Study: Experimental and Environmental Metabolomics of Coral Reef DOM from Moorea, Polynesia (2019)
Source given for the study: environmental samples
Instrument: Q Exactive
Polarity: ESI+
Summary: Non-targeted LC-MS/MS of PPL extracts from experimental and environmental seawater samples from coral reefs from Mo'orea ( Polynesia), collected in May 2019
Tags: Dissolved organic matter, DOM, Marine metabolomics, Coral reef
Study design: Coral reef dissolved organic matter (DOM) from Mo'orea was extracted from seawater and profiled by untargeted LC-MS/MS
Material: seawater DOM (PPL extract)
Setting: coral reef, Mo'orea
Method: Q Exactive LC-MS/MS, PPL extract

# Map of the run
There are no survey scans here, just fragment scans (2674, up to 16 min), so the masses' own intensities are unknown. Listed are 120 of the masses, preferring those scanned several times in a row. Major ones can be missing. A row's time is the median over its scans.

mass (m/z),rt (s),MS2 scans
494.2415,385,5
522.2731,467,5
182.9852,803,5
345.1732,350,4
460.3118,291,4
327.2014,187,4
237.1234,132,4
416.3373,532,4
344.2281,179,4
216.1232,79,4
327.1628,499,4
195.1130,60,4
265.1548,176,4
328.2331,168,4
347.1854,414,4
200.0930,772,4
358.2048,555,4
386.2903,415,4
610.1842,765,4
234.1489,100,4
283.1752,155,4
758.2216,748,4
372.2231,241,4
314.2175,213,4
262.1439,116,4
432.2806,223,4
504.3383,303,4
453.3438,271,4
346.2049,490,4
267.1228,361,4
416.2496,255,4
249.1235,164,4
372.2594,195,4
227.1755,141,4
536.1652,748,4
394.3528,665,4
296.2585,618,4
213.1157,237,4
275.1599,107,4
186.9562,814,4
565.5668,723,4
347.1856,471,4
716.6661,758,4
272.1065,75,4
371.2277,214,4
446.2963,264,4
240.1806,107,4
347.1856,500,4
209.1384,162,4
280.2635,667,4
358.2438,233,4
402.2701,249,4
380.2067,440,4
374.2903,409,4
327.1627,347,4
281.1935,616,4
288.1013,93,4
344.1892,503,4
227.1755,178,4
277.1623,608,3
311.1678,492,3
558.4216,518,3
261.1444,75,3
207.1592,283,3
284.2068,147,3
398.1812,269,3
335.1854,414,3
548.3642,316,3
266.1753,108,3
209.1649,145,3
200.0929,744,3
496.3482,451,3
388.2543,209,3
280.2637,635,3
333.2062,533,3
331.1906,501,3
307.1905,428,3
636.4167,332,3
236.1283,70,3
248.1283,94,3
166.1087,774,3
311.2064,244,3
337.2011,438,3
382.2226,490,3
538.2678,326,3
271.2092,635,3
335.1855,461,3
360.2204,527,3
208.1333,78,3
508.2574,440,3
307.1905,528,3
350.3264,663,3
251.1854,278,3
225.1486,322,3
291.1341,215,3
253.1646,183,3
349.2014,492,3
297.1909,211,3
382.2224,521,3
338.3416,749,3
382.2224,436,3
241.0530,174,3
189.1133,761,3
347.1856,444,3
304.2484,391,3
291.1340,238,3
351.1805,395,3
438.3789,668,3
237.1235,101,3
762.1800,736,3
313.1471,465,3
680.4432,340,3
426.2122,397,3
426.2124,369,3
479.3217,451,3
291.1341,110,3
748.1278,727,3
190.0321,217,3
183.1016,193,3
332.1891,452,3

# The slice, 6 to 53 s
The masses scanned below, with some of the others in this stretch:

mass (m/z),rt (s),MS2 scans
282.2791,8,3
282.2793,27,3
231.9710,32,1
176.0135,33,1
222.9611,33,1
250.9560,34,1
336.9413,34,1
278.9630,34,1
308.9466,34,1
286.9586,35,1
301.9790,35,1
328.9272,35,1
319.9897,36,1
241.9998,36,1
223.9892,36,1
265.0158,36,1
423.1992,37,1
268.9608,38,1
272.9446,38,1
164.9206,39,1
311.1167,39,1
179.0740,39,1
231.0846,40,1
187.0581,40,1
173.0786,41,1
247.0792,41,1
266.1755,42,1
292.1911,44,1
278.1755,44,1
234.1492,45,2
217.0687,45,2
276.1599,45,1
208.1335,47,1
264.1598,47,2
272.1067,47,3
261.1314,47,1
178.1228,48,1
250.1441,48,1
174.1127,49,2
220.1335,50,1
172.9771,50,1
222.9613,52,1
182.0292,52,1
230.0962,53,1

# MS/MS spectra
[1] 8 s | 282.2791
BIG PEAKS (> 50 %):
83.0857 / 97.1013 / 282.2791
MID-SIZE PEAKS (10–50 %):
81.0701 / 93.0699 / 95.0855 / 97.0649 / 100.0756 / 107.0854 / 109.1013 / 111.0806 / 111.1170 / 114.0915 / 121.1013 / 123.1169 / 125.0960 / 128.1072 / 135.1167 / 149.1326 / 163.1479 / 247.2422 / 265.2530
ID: A weak lead: FA 18:1 amide, C18H35NO, [M+H]+.
Peaks:
  m/z 81.0701 C6H9+
  m/z 83.0857 C6H11+ (loss of C12H25NO)
  m/z 93.0699 C7H9+
  m/z 95.0855 C7H11+ (loss of C11H25NO)
  m/z 97.0649 C6H9O+ (loss of C12H27N)
  m/z 97.1013 C7H13+ (loss of C11H23NO)
  m/z 100.0756 C5H10NO+ (loss of C13H26)
  m/z 107.0854 C8H11+
  m/z 109.1013 C8H13+ (loss of C10H23NO)
  m/z 111.0806 C7H11O+ (loss of C11H25N)
  m/z 111.1170 C8H15+ (loss of C10H21NO)
  m/z 114.0915 C6H12NO+ (loss of C12H24)
  m/z 123.1169 C9H15+ (loss of C9H21NO)
  m/z 125.0960 C8H13O+ (loss of C10H23N)
  m/z 128.1072 C7H14NO+ (loss of C11H22)
  m/z 135.1167 C10H15+
  m/z 149.1326 C11H17+
  m/z 247.2422 C18H31+ (loss of H2O + NH3)
  m/z 265.2530 C18H33O+ (loss of NH3)
  m/z 282.2791 C18H36NO+ (precursor)

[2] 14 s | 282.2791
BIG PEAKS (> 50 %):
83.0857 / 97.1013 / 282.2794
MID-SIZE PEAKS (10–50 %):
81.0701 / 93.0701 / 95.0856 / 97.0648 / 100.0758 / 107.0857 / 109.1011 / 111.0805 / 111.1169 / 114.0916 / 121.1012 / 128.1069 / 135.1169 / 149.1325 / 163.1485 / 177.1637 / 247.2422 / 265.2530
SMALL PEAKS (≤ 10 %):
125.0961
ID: A weak lead: FA 18:1 amide, C18H35NO, [M+H]+.
Peaks:
  m/z 81.0701 C6H9+
  m/z 83.0857 C6H11+ (loss of C12H25NO)
  m/z 93.0701 C7H9+
  m/z 95.0856 C7H11+ (loss of C11H25NO)
  m/z 97.0648 C6H9O+ (loss of C12H27N)
  m/z 97.1013 C7H13+ (loss of C11H23NO)
  m/z 100.0758 C5H10NO+ (loss of C13H26)
  m/z 107.0857 C8H11+
  m/z 109.1011 C8H13+ (loss of C10H23NO)
  m/z 111.0805 C7H11O+ (loss of C11H25N)
  m/z 111.1169 C8H15+ (loss of C10H21NO)
  m/z 114.0916 C6H12NO+ (loss of C12H24)
  m/z 125.0961 C8H13O+ (loss of C10H23N)
  m/z 128.1069 C7H14NO+ (loss of C11H22)
  m/z 135.1169 C10H15+
  m/z 149.1325 C11H17+
  m/z 247.2422 C18H31+ (loss of H2O + NH3)
  m/z 265.2530 C18H33O+ (loss of NH3)
  m/z 282.2794 C18H36NO+ (precursor)

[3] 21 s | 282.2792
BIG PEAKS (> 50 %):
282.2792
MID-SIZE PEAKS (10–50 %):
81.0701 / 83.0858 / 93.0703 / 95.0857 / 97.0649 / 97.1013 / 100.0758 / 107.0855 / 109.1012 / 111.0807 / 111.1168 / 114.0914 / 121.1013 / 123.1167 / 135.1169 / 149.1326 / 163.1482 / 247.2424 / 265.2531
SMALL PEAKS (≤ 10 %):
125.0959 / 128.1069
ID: A weak lead: FA 18:1 amide, C18H35NO, [M+H]+.
Peaks:
  m/z 81.0701 C6H9+
  m/z 83.0858 C6H11+ (loss of C12H25NO)
  m/z 93.0703 C7H9+
  m/z 95.0857 C7H11+ (loss of C11H25NO)
  m/z 97.0649 C6H9O+ (loss of C12H27N)
  m/z 97.1013 C7H13+ (loss of C11H23NO)
  m/z 100.0758 C5H10NO+ (loss of C13H26)
  m/z 107.0855 C8H11+
  m/z 109.1012 C8H13+ (loss of C10H23NO)
  m/z 111.0807 C7H11O+ (loss of C11H25N)
  m/z 111.1168 C8H15+ (loss of C10H21NO)
  m/z 114.0914 C6H12NO+ (loss of C12H24)
  m/z 123.1167 C9H15+ (loss of C9H21NO)
  m/z 125.0959 C8H13O+ (loss of C10H23N)
  m/z 128.1069 C7H14NO+ (loss of C11H22)
  m/z 135.1169 C10H15+
  m/z 149.1326 C11H17+
  m/z 247.2424 C18H31+ (loss of H2O + NH3)
  m/z 265.2531 C18H33O+ (loss of NH3)
  m/z 282.2792 C18H36NO+ (precursor)

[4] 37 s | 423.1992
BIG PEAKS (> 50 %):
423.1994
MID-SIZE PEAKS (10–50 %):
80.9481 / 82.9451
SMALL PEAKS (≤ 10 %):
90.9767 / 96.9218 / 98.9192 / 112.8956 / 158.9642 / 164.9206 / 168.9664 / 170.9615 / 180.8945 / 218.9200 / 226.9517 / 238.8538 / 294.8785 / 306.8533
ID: Composition C20H32NaO8+; not identified further. This ion alone may not settle the call.

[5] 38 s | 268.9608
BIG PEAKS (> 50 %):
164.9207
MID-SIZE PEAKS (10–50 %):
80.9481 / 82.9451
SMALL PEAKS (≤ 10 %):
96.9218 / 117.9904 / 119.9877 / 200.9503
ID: Likely inorganic or metal-containing ion.

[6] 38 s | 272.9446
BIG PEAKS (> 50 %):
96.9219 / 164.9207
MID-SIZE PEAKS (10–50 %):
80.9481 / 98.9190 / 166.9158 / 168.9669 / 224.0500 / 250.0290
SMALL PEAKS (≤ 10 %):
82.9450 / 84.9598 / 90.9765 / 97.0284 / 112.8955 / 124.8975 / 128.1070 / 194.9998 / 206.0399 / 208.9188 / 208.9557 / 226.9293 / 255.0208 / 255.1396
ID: Likely inorganic or metal-containing ion. This scan alone may not settle the call.

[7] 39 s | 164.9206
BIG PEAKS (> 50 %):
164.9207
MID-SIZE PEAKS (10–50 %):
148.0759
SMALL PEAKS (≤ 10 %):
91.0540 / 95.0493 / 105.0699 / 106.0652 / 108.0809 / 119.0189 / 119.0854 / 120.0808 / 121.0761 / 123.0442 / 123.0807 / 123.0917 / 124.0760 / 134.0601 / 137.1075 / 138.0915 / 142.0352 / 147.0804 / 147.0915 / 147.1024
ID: Formula: undetermined. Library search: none.

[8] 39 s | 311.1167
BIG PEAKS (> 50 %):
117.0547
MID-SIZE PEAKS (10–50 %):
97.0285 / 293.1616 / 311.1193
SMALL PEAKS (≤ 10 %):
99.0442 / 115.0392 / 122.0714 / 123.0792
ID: Composition C12H23O7S+; not identified further.
Peaks:
  m/z 97.0285 C5H5O2+
  m/z 99.0442 C5H7O2+
  m/z 117.0547 C5H9O3+ (loss of C7H14O4S)
  m/z 311.1193 C12H23O7S+ (precursor)

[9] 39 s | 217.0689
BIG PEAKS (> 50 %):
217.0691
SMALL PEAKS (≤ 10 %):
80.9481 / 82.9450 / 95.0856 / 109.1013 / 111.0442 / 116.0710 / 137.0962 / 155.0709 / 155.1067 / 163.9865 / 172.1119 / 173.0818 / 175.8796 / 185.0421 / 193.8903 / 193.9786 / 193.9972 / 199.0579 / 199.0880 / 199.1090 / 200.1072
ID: Ion formula probably C7H14NaO6+. This scan alone may not settle the call.

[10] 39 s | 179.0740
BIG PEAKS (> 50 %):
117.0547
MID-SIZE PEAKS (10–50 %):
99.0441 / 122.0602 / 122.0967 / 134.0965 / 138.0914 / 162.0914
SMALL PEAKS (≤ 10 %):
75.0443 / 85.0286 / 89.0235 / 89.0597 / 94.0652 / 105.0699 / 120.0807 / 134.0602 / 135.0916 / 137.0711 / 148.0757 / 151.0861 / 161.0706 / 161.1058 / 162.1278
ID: Ion C7H15O3S+, likely [M]+ of C7H15O3S; structure open.
Peaks:
  m/z 75.0443 C3H7O2+ (loss of C4H8OS)
  m/z 85.0286 C4H5O2+
  m/z 89.0235 C3H5O3+ (loss of C4H10S)
  m/z 99.0441 C5H7O2+
  m/z 117.0547 C5H9O3+ (loss of C2H6S)

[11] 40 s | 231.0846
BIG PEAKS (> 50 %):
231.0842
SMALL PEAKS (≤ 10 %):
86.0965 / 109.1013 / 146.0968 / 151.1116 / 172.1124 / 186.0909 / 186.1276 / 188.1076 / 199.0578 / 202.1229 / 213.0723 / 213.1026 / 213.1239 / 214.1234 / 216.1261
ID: Losses from the precursor: CH4O to 199.0578. Formula: undetermined. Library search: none.

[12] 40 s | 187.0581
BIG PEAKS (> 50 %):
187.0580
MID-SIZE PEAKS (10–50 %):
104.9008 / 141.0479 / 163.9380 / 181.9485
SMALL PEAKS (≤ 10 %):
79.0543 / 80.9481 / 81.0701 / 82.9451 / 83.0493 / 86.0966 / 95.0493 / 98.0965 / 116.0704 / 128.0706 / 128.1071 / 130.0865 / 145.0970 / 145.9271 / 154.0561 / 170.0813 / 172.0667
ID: Formula: undetermined. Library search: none.

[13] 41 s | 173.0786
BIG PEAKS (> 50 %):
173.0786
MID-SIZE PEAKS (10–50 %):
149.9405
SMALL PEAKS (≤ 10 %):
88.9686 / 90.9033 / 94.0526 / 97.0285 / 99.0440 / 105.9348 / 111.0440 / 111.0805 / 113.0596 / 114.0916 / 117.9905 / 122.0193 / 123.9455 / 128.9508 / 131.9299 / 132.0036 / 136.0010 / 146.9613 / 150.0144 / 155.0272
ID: Likely inorganic or metal-containing ion. This scan alone may not settle the call.

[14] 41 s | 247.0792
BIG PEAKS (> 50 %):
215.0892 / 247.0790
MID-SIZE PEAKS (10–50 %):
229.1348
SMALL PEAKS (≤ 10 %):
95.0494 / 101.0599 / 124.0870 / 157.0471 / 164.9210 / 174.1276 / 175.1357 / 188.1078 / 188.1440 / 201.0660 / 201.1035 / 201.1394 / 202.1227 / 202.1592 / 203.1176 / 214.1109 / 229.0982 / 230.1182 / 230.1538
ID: Ion formula probably C8H16NaO7+.

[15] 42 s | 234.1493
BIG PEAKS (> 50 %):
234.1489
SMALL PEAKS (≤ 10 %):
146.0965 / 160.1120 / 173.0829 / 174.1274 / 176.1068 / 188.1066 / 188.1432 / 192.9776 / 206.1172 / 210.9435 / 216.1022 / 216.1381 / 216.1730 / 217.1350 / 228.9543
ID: Composition C14H20NO2+; not identified further. This scan alone may not settle the call.

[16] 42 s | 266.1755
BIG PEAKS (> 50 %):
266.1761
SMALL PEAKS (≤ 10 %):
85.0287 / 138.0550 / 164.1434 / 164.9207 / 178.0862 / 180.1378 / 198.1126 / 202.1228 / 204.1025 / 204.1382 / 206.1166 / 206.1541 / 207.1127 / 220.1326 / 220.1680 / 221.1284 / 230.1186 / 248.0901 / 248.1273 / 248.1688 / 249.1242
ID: Composition C15H24NO3+; not identified further. This scan alone may not settle the call.

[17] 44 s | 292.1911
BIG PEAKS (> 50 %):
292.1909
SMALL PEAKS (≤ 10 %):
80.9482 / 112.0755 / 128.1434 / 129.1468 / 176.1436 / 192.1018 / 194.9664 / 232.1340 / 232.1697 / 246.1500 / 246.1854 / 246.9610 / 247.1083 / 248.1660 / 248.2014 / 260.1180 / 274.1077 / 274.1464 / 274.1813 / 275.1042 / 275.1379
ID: Ion formula probably C17H26NO3+.

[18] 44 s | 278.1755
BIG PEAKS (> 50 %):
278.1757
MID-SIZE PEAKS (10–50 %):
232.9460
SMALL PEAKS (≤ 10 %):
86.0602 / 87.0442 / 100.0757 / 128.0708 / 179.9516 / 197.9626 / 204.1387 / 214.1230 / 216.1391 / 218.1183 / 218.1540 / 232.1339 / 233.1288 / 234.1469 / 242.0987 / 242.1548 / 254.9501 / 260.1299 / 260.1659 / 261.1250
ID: Ion formula probably C16H24NO3+.

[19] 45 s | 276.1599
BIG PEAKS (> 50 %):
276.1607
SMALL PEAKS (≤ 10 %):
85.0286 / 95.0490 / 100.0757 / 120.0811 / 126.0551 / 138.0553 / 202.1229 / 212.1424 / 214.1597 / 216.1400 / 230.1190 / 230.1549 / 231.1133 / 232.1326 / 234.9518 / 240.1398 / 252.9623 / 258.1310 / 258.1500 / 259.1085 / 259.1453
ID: Ion formula probably C16H22NO3+.
Peaks:
  m/z 85.0286 C4H5O2+ (loss of C12H17NO)
  m/z 95.0490 C6H7O+ (loss of C10H15NO2)
  m/z 100.0757 C5H10NO+ (loss of C11H12O2)
  m/z 120.0811 C8H10N+ (loss of C8H12O3)
  m/z 126.0551 C6H8NO2+ (loss of C10H14O)
  m/z 138.0553 C7H8NO2+ (loss of C9H14O)
  m/z 202.1229 C13H16NO+ (loss of C3H6O2)
  m/z 214.1597 C15H20N+ (loss of CH2O3)
  m/z 230.1549 C15H20NO+ (loss of CH2O2)
  m/z 232.1326 C14H18NO2+ (loss of C2H4O)
  m/z 258.1500 C16H20NO2+ (loss of H2O)
  m/z 276.1607 C16H22NO3+ (precursor)
Candidates for C16H21NO3 [M+H]+, with the chance of each:
  0.15 Annotine, CC12CC34C5CCCN3CC=CC4(O)C1CC5OC2=O
  0.85 other

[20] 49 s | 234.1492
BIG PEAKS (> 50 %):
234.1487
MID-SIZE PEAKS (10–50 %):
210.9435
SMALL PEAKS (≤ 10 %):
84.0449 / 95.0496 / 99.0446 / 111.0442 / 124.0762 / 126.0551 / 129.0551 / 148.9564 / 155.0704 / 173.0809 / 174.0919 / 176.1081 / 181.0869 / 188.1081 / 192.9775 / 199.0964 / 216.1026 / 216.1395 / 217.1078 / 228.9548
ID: Ion formula probably C14H20NO2+. This scan alone may not settle the call.

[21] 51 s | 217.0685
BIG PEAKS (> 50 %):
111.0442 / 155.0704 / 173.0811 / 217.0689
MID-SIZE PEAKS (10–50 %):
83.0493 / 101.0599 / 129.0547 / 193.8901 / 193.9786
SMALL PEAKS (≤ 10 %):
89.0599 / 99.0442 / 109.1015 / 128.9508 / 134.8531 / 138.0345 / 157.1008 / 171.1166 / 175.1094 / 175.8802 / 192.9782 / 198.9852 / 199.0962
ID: Composition C7H14NaO6+; not identified further. This scan alone may not settle the call.

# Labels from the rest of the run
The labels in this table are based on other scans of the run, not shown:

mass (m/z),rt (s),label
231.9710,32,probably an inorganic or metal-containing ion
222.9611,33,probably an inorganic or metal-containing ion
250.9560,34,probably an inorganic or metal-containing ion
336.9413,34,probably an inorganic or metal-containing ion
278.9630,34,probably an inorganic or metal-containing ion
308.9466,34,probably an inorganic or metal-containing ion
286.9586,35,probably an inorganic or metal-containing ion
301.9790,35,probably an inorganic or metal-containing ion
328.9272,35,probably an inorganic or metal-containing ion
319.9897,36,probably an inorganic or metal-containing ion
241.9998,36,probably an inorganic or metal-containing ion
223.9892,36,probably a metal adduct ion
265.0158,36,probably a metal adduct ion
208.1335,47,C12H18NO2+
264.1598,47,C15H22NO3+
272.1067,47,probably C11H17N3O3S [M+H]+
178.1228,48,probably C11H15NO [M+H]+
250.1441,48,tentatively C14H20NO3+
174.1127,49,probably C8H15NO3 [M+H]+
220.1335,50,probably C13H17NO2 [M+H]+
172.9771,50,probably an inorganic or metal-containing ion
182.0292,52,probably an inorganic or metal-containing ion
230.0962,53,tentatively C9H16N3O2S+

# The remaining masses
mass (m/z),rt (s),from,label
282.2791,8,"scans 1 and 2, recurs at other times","tentatively FA 18:1 amide, C18H35NO [M+H]+, usually a lab contaminant (perhaps background, or a peak's tail)"
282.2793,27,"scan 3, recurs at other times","tentatively FA 18:1 amide, C18H35NO [M+H]+, usually a lab contaminant (perhaps background, or a peak's tail)"
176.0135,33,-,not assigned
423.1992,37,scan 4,probably C20H32NaO8+
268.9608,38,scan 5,probably an inorganic or metal-containing ion
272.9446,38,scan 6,probably an inorganic or metal-containing ion
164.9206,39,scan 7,not assigned
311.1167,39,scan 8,C12H23O7S+
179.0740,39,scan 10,probably C7H15O3S [M]+
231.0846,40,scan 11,not assigned
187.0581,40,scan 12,not assigned
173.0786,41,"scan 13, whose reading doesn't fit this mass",not assigned
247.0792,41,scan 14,tentatively C8H16NaO7+
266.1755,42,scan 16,probably C15H24NO3+
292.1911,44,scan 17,tentatively C17H26NO3+
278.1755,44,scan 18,tentatively C16H24NO3+
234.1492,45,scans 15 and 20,probably C14H20NO2+
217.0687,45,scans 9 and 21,tentatively C7H14NaO6+
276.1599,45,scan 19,tentatively C16H22NO3+
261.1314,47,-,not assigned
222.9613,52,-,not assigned